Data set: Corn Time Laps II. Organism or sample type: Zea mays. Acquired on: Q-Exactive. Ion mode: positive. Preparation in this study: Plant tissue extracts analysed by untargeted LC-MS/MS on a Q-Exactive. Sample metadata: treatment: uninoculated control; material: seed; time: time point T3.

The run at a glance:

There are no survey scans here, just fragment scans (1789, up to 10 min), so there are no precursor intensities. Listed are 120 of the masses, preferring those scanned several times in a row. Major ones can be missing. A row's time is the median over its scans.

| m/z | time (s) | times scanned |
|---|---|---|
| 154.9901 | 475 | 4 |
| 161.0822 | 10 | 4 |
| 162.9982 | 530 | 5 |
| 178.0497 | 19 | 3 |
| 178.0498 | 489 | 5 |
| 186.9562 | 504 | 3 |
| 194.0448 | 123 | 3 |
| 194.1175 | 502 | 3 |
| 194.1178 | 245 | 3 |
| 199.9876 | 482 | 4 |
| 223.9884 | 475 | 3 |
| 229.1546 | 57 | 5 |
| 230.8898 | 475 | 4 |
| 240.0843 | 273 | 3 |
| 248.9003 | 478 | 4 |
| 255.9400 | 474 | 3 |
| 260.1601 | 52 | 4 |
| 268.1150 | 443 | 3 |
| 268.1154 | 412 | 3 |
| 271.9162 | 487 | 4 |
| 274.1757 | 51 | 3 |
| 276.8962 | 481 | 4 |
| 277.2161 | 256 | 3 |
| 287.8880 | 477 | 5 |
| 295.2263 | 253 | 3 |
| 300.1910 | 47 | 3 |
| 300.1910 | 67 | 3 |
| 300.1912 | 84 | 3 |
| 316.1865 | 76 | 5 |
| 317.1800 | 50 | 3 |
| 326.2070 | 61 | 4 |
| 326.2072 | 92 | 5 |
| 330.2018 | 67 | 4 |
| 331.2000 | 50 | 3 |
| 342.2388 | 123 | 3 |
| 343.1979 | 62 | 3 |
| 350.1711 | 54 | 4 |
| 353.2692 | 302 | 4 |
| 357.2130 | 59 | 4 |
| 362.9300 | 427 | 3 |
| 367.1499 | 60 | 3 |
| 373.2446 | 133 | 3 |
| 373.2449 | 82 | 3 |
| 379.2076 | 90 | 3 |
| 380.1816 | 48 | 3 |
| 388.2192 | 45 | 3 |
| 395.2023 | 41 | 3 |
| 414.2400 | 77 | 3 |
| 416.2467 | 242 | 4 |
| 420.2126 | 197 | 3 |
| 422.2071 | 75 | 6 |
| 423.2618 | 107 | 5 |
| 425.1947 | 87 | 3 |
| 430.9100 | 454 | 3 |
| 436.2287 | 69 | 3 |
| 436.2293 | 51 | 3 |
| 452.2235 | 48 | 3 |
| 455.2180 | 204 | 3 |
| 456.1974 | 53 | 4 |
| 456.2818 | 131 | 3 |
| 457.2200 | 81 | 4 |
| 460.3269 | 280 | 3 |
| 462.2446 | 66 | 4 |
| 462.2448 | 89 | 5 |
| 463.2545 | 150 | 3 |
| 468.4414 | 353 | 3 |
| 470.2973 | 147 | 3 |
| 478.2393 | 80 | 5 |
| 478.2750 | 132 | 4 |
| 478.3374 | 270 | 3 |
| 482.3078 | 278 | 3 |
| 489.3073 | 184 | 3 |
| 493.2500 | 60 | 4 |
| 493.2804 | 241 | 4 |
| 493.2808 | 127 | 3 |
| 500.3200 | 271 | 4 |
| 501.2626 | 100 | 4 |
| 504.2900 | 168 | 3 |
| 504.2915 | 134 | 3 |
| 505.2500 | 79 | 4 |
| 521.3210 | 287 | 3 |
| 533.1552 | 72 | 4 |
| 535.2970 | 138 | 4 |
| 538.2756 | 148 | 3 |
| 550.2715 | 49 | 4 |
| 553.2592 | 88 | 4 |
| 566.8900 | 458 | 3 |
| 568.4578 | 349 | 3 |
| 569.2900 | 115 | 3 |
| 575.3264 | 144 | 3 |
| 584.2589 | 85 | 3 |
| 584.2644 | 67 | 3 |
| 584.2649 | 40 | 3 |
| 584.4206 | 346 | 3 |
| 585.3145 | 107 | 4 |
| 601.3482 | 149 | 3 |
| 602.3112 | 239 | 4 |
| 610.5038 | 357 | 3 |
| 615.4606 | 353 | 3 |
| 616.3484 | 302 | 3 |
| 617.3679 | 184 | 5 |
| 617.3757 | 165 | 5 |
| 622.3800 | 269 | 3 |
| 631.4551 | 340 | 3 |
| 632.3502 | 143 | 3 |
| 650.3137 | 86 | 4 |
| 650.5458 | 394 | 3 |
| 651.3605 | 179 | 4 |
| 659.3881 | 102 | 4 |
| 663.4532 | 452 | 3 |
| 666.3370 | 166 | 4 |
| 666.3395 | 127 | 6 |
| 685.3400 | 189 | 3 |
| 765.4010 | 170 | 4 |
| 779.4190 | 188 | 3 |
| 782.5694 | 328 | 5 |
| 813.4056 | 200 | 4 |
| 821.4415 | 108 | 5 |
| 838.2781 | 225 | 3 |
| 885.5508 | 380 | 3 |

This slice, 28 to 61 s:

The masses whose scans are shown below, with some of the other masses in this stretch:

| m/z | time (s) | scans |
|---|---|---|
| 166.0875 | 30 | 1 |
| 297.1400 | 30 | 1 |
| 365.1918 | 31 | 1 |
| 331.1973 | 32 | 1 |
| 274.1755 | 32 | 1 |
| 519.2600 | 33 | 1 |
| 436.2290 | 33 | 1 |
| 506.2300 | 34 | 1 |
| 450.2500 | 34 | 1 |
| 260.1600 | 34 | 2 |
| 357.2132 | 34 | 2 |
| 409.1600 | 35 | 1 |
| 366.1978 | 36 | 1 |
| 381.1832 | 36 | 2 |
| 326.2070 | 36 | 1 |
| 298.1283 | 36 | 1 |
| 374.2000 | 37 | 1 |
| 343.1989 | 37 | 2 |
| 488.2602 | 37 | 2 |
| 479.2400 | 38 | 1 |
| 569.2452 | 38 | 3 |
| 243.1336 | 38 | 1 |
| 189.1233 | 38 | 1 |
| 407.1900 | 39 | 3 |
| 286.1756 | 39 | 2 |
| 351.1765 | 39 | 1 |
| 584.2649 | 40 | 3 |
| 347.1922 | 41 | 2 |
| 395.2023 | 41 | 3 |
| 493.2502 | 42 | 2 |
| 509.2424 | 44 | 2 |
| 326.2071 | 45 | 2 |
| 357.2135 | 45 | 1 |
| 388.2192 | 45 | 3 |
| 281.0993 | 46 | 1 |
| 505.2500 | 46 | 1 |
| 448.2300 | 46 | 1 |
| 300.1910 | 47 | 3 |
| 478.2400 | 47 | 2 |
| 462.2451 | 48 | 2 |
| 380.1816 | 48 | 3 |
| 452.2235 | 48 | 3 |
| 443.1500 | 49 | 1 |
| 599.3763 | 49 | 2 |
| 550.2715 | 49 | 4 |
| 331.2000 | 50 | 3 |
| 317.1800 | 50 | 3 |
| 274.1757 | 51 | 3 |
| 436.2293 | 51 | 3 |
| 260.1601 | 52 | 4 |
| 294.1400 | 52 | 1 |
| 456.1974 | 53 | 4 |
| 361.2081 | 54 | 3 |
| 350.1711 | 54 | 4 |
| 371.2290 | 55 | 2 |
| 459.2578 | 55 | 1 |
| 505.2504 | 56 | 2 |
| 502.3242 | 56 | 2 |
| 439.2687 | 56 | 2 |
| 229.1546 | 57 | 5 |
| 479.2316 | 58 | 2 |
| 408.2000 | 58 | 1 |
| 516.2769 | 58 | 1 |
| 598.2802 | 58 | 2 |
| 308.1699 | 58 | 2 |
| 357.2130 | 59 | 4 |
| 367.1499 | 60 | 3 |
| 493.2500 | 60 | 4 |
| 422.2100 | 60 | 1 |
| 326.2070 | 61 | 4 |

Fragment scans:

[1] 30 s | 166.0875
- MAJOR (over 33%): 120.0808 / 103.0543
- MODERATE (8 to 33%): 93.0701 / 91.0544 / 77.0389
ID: Precursor loses C2H5NO2 to 91.0544. Small ions: 120.0808 C8H10N+, 103.0543 C8H7+, 93.0701 C7H9+, 91.0544 C7H7+, 77.0389 C6H5+. Commonly read as 120.0808 (phenylalanine immonium), 91.0544 (benzyl or tropylium), though other structures fit.

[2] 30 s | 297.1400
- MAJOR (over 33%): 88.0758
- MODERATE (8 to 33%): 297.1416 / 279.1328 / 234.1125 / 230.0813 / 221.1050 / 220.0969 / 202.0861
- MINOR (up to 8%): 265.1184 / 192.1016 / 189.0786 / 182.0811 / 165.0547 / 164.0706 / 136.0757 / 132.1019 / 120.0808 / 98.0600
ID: Small ions: 136.0757 C8H10NO+, 120.0808 C8H10N+, 88.0758 C4H10NO+.

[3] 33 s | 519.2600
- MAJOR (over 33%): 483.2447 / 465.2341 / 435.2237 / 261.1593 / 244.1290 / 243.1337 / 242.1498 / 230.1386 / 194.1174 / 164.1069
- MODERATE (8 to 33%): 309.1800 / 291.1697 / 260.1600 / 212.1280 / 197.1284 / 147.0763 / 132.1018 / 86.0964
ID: Small ions: 147.0763 C5H11N2O3+, 86.0964 C5H12N+. Commonly read as 86.0964 (leucine or isoleucine immonium), though other structures fit.

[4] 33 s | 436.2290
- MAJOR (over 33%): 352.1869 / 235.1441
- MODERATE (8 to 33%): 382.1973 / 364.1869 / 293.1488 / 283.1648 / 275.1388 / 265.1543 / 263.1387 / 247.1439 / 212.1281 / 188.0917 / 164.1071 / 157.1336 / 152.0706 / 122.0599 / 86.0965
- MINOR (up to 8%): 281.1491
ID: Precursor loses 3 H2O to 382.1973. Ion formula probably C18H34N3O9+. Another ion of the same compound would help confirm this. Estimated probability 0.84.

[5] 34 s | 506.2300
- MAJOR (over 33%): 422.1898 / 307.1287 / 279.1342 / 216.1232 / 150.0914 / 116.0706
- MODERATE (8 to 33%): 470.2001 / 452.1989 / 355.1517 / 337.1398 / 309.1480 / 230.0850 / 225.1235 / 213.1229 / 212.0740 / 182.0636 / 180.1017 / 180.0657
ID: Precursor loses 3 H2O to 452.1989. Small ions: 150.0914 C9H12NO+, 116.0706 C5H10NO2+.

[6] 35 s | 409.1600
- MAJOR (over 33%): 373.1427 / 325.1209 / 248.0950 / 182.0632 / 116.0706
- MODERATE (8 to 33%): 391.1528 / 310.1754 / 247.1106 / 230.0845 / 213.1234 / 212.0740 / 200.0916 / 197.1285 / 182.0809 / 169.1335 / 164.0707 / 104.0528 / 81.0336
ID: Small ions: 116.0706 C5H10NO2+, 81.0336 C5H5O+.

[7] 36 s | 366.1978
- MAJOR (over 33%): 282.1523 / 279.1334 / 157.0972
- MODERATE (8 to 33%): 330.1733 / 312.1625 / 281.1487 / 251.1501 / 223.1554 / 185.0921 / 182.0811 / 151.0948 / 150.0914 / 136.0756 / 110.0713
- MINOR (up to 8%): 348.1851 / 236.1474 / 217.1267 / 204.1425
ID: Formula candidates: C13H28N5O7+, score 0.68. Top candidate: [M+H]+ of C13H27N5O7. If C13H28N5O7+: assigned ions: 223.1554 C11H19N4O+, 185.0921 C8H13N2O3+, 157.0972 C7H13N2O2+, 150.0914 C9H12NO+, 136.0756 C8H10NO+, 110.0713 C5H8N3+.

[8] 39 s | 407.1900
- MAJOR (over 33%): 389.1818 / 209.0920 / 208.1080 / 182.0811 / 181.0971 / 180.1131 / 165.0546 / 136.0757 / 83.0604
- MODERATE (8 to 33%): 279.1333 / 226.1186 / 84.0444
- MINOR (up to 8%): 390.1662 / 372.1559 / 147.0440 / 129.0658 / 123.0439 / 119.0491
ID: Assigned ions: 389.1818 C19H25N4O5+, 208.1080 C10H14N3O2+, 182.0811 C9H12NO3+, 181.0971 C9H13N2O2+. Tentatively Gln-Pro-Tyr, NC(=O)CCC(N)C(=O)N1CCCC1C(=O)NC(Cc1ccc(O)cc1)C(=O)O or a related isomer (C19H26N4O6, [M+H]+). Estimated probability 0.68.

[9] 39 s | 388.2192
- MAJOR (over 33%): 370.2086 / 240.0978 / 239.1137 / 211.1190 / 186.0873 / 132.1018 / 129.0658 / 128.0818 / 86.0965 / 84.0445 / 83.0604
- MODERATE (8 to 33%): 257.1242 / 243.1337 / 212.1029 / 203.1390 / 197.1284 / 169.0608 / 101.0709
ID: Precursor loses H2O to 370.2086. Fragments: 370.2086 C16H28N5O5+, 240.0978 C10H14N3O4+, 186.0873 C7H12N3O3+, 129.0658 C5H9N2O2+, 86.0965 C5H12N+, 84.0445 C4H6NO+. Likely formula C16H29N5O6 ([M+H]+, ion C16H30N5O6+). Estimated probability 0.99.
Structure candidates for C16H29N5O6 [M+H]+, most likely first:
Gln-Gln-Leu, CC(C)CC(NC(=O)C(CCC(N)=O)NC(=O)C(N)CCC(N)=O)C(=O)O, p=0.28
Gln-Gln-Ile, CCC(C)C(NC(=O)C(CCC(N)=O)NC(=O)C(N)CCC(N)=O)C(=O)O, p=0.15
not listed, p=0.57

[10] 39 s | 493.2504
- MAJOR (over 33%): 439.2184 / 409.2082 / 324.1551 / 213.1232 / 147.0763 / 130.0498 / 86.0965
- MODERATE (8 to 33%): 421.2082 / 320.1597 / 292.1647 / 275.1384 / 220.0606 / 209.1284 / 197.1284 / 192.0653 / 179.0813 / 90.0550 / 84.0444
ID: Precursor loses 3 H2O to 439.2184. Peaks explained: 213.1232 C10H17N2O3+, 147.0763 C5H11N2O3+, 130.0498 C5H8NO3+, 86.0965 C5H12N+. Likely formula C20H36N4O10 ([M+H]+, ion C20H37N4O10+). Estimated probability 0.82. Likely class: Carboxylic acids and derivatives.
Structure candidates for C20H36N4O10 [M+H]+, most likely first:
CC(C)CC(NC(=O)C(C)NCC(=O)C(O)C(O)C(O)CO)C(=O)NC(CCC(N)=O)C(=O)O (in silico), p=0.07
CCC(C)C(NC(=O)C(C)NCC(=O)C(O)C(O)C(O)CO)C(=O)NC(CCC(N)=O)C(=O)O (in silico), p=0.04
not listed, p=0.89

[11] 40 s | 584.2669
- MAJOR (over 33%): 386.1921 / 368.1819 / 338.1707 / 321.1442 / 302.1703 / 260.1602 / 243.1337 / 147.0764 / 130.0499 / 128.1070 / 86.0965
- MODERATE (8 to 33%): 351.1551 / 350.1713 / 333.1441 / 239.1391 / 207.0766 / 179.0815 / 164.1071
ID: Precursor loses C12H20O10 to 260.1602. Small ions: 164.1071 C10H14NO+, 147.0764 C5H11N2O3+, 130.0499 C5H8NO3+, 128.1070 C7H14NO+, 86.0965 C5H12N+. Commonly read as 86.0965 (leucine or isoleucine immonium), though other structures fit.

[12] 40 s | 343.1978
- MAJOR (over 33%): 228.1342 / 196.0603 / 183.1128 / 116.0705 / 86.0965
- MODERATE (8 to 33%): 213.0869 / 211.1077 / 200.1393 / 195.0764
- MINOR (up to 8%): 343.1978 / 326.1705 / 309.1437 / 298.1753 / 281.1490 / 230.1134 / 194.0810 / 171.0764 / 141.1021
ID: Assigned ions: 228.1342 C10H18N3O3+, 196.0603 C9H10NO4+, 116.0705 C5H10NO2+, 86.0965 C5H12N+. Tentatively Leu-Asn-Pro, CC(C)CC(N)C(=O)NC(CC(N)=O)C(=O)N1CCCC1C(=O)O or a related isomer (C15H26N4O5, [M+H]+). Estimated probability 0.54. Likely class: Polypeptides.

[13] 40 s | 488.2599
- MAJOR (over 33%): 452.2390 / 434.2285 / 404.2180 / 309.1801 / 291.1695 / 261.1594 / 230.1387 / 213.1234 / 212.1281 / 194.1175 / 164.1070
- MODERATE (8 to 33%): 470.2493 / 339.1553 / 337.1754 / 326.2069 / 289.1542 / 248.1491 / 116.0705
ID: Precursor loses H2O to 470.2493, 2 H2O to 452.2390, 3 H2O to 434.2285, C6H10O5 to 326.2069. Peaks explained: 452.2390 C22H34N3O7+, 404.2180 C21H30N3O5+, 309.1801 C16H25N2O4+, 230.1387 C11H20NO4+. Likely formula C22H37N3O9 ([M+H]+, ion C22H38N3O9+). Estimated probability 0.85.
Structure candidates for C22H37N3O9 [M+H]+, most likely first:
CC(C)CC(NCC(=O)C(O)C(O)C(O)CO)C(=O)N1CCCC1C(=O)N1CCCC1C(=O)O (in silico), p=0.09
CCC(C)C(NCC(=O)C(O)C(O)C(O)CO)C(=O)N1CCCC1C(=O)N1CCCC1C(=O)O (in silico), p=0.05
not listed, p=0.86

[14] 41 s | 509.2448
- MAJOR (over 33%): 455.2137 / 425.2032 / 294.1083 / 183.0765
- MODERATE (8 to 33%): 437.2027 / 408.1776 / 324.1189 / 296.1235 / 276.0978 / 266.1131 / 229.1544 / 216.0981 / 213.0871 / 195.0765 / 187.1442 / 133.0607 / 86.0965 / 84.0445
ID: Precursor loses 3 H2O to 455.2137. Likely formula C20H36N4O11 ([M+H]+, ion C20H37N4O11+). A better scan would help confirm this. Estimated probability 0.82.

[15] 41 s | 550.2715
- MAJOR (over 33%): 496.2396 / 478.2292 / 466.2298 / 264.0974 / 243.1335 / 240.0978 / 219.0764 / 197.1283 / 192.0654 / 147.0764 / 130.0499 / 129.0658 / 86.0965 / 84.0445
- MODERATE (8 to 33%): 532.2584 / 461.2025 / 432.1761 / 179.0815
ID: Precursor loses 3 H2O to 496.2396. Ion formula probably C22H40N5O11+. Another ion of the same compound would help confirm this. Estimated probability 0.55.

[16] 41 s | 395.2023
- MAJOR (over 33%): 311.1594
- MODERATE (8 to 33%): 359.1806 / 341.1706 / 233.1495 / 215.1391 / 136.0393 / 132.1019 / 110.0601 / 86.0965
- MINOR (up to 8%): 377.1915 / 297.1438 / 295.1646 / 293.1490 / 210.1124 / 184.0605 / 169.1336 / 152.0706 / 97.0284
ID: Precursor loses 2 H2O to 359.1806, 3 H2O to 341.1706. Peaks explained: 359.1806 C16H27N2O7+, 341.1706 C16H25N2O6+, 311.1594 C15H23N2O5+, 136.0393 C7H6NO2+. Likely formula C16H30N2O9 ([M+H]+, ion C16H31N2O9+). Estimated probability 0.88. Likely class: Carboxylic acids and derivatives.

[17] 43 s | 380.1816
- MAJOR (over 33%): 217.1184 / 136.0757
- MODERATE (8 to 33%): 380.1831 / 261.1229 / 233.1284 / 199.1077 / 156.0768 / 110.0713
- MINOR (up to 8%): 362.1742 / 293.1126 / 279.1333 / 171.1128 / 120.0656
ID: [M+H]+ of C18H25N3O6; probably Tyr-Pro-Thr, CC(O)C(NC(=O)C1CCCN1C(=O)C(N)Cc1ccc(O)cc1)C(=O)O or a near isomer. Estimated probability 0.72.

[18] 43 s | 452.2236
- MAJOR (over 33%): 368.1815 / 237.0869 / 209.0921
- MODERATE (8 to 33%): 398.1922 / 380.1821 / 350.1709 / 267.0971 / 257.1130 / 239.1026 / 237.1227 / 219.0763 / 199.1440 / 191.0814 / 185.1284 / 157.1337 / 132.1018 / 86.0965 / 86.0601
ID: Precursor loses 3 H2O to 398.1922. Small ions: 157.1337 C8H17N2O+, 86.0965 C5H12N+, 86.0601 C4H8NO+. Commonly read as 86.0965 (leucine or isoleucine immonium), though other structures fit.

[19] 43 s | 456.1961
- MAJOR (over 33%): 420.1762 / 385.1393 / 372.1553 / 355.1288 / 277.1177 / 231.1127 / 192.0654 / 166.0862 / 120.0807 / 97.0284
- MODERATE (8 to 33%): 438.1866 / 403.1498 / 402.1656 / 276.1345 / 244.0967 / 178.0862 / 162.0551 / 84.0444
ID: Likely metal adduct ion. Estimated probability 0.50.

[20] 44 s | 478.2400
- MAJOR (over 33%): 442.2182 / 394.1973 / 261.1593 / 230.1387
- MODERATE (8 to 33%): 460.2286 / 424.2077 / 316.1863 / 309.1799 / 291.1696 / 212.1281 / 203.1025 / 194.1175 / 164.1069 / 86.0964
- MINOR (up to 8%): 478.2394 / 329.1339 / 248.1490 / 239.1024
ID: Precursor loses H2O to 460.2286, 2 H2O to 442.2182, 3 H2O to 424.2077, C6H10O5 to 316.1863. Small ions: 86.0964 C5H12N+. Formula candidates: C20H36N3O10+, score 0.21.

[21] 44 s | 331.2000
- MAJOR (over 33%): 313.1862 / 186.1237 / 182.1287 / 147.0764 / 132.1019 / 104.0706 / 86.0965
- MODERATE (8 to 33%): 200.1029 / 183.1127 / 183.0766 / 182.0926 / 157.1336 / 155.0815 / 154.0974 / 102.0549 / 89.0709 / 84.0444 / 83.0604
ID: Small ions: 154.0974 C7H12N3O+, 147.0764 C5H11N2O3+, 132.1019 C6H14NO2+, 104.0706 C4H10NO2+, 86.0965 C5H12N+. Commonly read as 86.0965 (leucine or isoleucine immonium), though other structures fit.

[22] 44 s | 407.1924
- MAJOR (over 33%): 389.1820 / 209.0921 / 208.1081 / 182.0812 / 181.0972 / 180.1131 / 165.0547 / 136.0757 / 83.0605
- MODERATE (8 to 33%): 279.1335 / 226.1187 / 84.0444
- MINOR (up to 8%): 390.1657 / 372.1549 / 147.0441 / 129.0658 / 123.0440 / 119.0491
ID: Precursor loses H2O to 389.1820. Fragments: 389.1820 C19H25N4O5+, 209.0921 C10H13N2O3+, 208.1081 C10H14N3O2+, 182.0812 C9H12NO3+, 181.0972 C9H13N2O2+, 180.1131 C9H14N3O+. Tentatively Gln-Pro-Tyr, NC(=O)CCC(N)C(=O)N1CCCC1C(=O)NC(Cc1ccc(O)cc1)C(=O)O or a related isomer (C19H26N4O6, [M+H]+). Estimated probability 0.68.

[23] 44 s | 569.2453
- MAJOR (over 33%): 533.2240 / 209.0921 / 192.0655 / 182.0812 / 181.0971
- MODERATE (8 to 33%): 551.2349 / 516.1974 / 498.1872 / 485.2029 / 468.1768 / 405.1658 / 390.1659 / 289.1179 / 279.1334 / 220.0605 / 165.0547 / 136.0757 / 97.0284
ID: Precursor loses H2O to 551.2349, 2 H2O to 533.2240. Assigned ions: 533.2240 C25H33N4O9+, 209.0921 C10H13N2O3+, 192.0655 C10H10NO3+, 182.0812 C9H12NO3+, 181.0971 C9H13N2O2+, 136.0757 C8H10NO+. Likely formula C25H36N4O11 ([M+H]+, ion C25H37N4O11+). Estimated probability 0.83.
Structure candidates for C25H36N4O11 [M+H]+, most likely first:
NC(=O)CCC(NCC(=O)C(O)C(O)C(O)CO)C(=O)N1CCCC1C(=O)NC(Cc1ccc(O)cc1)C(=O)O (in silico), p=0.11
not listed, p=0.89

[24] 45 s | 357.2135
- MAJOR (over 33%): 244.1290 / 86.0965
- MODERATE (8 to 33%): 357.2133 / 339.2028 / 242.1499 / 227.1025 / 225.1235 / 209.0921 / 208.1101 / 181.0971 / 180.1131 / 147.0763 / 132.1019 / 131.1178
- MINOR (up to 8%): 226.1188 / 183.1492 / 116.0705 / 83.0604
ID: Precursor loses H2O to 339.2028. Fragment formulas: 244.1290 C10H18N3O4+, 242.1499 C11H20N3O3+, 86.0965 C5H12N+. Tentatively Ile-Pro-Gln, CCC(C)C(N)C(=O)N1CCCC1C(=O)NC(CCC(N)=O)C(=O)O or a related isomer (C16H28N4O5, [M+H]+). Estimated probability 0.50.
Structure candidates for C16H28N4O5 [M+H]+, most likely first:
Ile-Pro-Gln, CCC(C)C(N)C(=O)N1CCCC1C(=O)NC(CCC(N)=O)C(=O)O, p=0.12
Leu-Pro-Gln, CC(C)CC(N)C(=O)N1CCCC1C(=O)NC(CCC(N)=O)C(=O)O, p=0.12
not listed, p=0.76

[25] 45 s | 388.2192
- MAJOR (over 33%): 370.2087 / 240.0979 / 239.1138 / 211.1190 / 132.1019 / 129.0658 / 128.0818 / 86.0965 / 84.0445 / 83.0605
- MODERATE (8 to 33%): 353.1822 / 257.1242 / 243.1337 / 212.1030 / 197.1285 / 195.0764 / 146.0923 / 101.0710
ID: Precursor loses H2O to 370.2087, H2O + NH3 to 353.1822. Assigned product ions: 370.2087 C16H28N5O5+, 240.0979 C10H14N3O4+, 239.1138 C10H15N4O3+, 129.0658 C5H9N2O2+, 128.0818 C5H10N3O+, 84.0445 C4H6NO+. Likely formula C16H29N5O6 ([M+H]+, ion C16H30N5O6+). Estimated probability 1.00.
Structure candidates for C16H29N5O6 [M+H]+, most likely first:
Gln-Gln-Leu, CC(C)CC(NC(=O)C(CCC(N)=O)NC(=O)C(N)CCC(N)=O)C(=O)O, p=0.28
Gln-Gln-Ile, CCC(C)C(NC(=O)C(CCC(N)=O)NC(=O)C(N)CCC(N)=O)C(=O)O, p=0.15
not listed, p=0.57

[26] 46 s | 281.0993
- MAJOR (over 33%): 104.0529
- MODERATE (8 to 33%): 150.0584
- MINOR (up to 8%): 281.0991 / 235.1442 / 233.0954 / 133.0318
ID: Assigned ions: 233.0954 C9H17N2O3S+, 150.0584 C5H12NO2S+, 133.0318 C5H9O2S+, 104.0529 C4H10NS+. Tentatively H-met-met-oh, CSCCC(N)C(=O)NC(CCSC)C(=O)O or a related isomer (C10H20N2O3S2, [M+H]+). Estimated probability 0.67. Likely class: Carboxylic acids and derivatives.

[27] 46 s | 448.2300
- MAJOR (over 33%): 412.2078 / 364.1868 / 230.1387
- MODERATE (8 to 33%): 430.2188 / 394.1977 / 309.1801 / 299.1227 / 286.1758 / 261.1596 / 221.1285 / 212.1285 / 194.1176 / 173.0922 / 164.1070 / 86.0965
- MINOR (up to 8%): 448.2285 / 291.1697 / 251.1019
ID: Precursor loses H2O to 430.2188, 2 H2O to 412.2078, 3 H2O to 394.1977. Small ions: 173.0922 C7H13N2O3+, 164.1070 C10H14NO+, 86.0965 C5H12N+. Formula candidates: C20H30N7O5+, score 0.10.

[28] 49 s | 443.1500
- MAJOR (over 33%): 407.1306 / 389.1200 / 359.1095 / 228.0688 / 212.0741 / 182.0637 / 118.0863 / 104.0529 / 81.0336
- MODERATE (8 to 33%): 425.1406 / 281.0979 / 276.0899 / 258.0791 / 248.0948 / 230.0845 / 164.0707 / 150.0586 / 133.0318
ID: Precursor loses H2O to 425.1406, 2 H2O to 407.1306, 3 H2O to 389.1200, C6H10O5 to 281.0979. Small ions: 118.0863 C5H12NO2+, 81.0336 C5H5O+.

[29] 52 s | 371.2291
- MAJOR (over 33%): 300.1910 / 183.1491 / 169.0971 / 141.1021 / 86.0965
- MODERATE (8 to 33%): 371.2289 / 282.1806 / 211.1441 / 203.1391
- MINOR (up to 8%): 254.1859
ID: Assigned ions: 169.0971 C8H13N2O2+, 141.1021 C7H13N2O+, 86.0965 C5H12N+. Likely formula C17H30N4O5 ([M+H]+, ion C17H31N4O5+). Estimated probability 1.00. Likely class: Polypeptides.
Structure candidates for C17H30N4O5 [M+H]+, most likely first:
CC(C)CC(NC(=O)C1CCCN1C(=O)C(C)N)C(=O)NC(C)C(=O)O (in silico), p=0.16
not listed, p=0.84

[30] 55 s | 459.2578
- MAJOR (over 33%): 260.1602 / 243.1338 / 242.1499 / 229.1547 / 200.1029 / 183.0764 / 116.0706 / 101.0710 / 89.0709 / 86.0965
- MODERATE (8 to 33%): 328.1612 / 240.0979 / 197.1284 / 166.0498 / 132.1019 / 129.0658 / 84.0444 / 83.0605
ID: Ion formula probably C24H35N4O5+. A better scan would help confirm this. Estimated probability 0.63.

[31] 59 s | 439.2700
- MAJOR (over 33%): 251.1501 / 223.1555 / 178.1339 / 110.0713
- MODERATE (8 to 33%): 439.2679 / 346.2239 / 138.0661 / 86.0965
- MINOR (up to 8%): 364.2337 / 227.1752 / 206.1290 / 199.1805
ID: Small ions: 138.0661 C6H8N3O+, 110.0713 C5H8N3+, 86.0965 C5H12N+. Commonly read as 110.0713 (histidine immonium), 86.0965 (leucine or isoleucine immonium), though other structures fit. Formula candidates: C25H35N4O3+, score 0.42.

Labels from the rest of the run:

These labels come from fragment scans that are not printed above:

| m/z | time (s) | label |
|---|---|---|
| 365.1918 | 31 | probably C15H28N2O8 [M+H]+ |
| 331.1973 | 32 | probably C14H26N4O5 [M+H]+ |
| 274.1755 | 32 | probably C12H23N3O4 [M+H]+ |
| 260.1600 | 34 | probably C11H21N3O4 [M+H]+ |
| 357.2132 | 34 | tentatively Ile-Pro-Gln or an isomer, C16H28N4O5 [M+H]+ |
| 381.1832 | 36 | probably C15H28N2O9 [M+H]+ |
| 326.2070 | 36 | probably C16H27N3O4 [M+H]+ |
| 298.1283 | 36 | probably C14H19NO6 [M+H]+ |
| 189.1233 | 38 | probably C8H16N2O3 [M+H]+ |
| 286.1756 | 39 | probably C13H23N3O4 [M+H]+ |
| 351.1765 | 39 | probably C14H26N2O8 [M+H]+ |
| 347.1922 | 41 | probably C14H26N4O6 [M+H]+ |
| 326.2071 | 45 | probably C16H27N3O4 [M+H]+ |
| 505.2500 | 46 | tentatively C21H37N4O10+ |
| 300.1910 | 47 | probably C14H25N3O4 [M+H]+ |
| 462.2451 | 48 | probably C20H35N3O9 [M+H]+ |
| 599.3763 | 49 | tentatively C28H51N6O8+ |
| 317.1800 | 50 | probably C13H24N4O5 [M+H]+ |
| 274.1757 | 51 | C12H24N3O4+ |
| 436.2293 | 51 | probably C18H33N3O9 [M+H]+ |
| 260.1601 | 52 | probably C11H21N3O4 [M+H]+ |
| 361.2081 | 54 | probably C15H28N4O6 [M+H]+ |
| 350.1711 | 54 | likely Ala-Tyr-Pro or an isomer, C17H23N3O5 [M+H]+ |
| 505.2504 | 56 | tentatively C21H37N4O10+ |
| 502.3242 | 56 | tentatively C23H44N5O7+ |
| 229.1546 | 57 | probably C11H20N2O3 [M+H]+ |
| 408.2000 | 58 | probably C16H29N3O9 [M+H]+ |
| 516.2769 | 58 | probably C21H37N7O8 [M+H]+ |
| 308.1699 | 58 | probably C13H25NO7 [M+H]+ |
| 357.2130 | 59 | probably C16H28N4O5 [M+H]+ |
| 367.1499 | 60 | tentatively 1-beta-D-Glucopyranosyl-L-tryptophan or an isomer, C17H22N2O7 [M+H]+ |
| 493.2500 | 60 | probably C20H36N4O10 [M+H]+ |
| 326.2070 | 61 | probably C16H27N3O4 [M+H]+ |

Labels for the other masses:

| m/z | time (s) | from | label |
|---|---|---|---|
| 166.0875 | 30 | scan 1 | no label |
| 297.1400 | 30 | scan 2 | no label |
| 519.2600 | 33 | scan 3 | no label |
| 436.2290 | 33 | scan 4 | tentatively C18H34N3O9+ |
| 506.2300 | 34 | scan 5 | no label |
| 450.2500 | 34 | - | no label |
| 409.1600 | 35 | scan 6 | no label |
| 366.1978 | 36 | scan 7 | no label |
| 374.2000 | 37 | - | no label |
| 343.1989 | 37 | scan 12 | tentatively Leu-Asn-Pro or an isomer, C15H26N4O5 [M+H]+ |
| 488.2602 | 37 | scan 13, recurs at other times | probably C22H37N3O9 [M+H]+ (perhaps background, or a peak's tail) |
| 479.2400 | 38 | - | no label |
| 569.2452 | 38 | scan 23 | probably C25H36N4O11 [M+H]+ |
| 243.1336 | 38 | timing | probably [M+H-NH3]+ of the molecule that gives 260.1600 (C11H21N3O4) |
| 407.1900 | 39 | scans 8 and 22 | tentatively Gln-Pro-Tyr or an isomer, C19H26N4O6 [M+H]+ |
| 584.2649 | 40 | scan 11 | no label |
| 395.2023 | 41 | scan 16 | probably C16H30N2O9 [M+H]+ |
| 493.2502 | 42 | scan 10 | probably C20H36N4O10 [M+H]+ |
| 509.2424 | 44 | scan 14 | probably C20H36N4O11 [M+H]+ |
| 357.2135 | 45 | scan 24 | tentatively Ile-Pro-Gln or an isomer, C16H28N4O5 [M+H]+ |
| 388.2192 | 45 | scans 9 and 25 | probably C16H29N5O6 [M+H]+ |
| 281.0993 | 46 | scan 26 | tentatively H-met-met-oh or an isomer, C10H20N2O3S2 [M+H]+ |
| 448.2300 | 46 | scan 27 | no label |
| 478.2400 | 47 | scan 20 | no label |
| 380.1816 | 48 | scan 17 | likely Tyr-Pro-Thr or an isomer, C18H25N3O6 [M+H]+ |
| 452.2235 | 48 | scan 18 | no label |
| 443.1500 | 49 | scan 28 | no label |
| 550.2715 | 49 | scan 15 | tentatively C22H40N5O11+ |
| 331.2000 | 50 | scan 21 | no label |
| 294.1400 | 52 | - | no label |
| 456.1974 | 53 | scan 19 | probably a metal adduct ion |
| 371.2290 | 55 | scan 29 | probably C17H30N4O5 [M+H]+ |
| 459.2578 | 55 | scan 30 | tentatively C24H35N4O5+ |
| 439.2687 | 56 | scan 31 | no label |
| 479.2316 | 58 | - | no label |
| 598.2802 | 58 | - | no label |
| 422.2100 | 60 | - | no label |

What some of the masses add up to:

- At 34 s, 2 masses probably come from one molecule, C11H21N3O4: 260.1600 [M+H]+ and 243.1336 [M+H-NH3]+.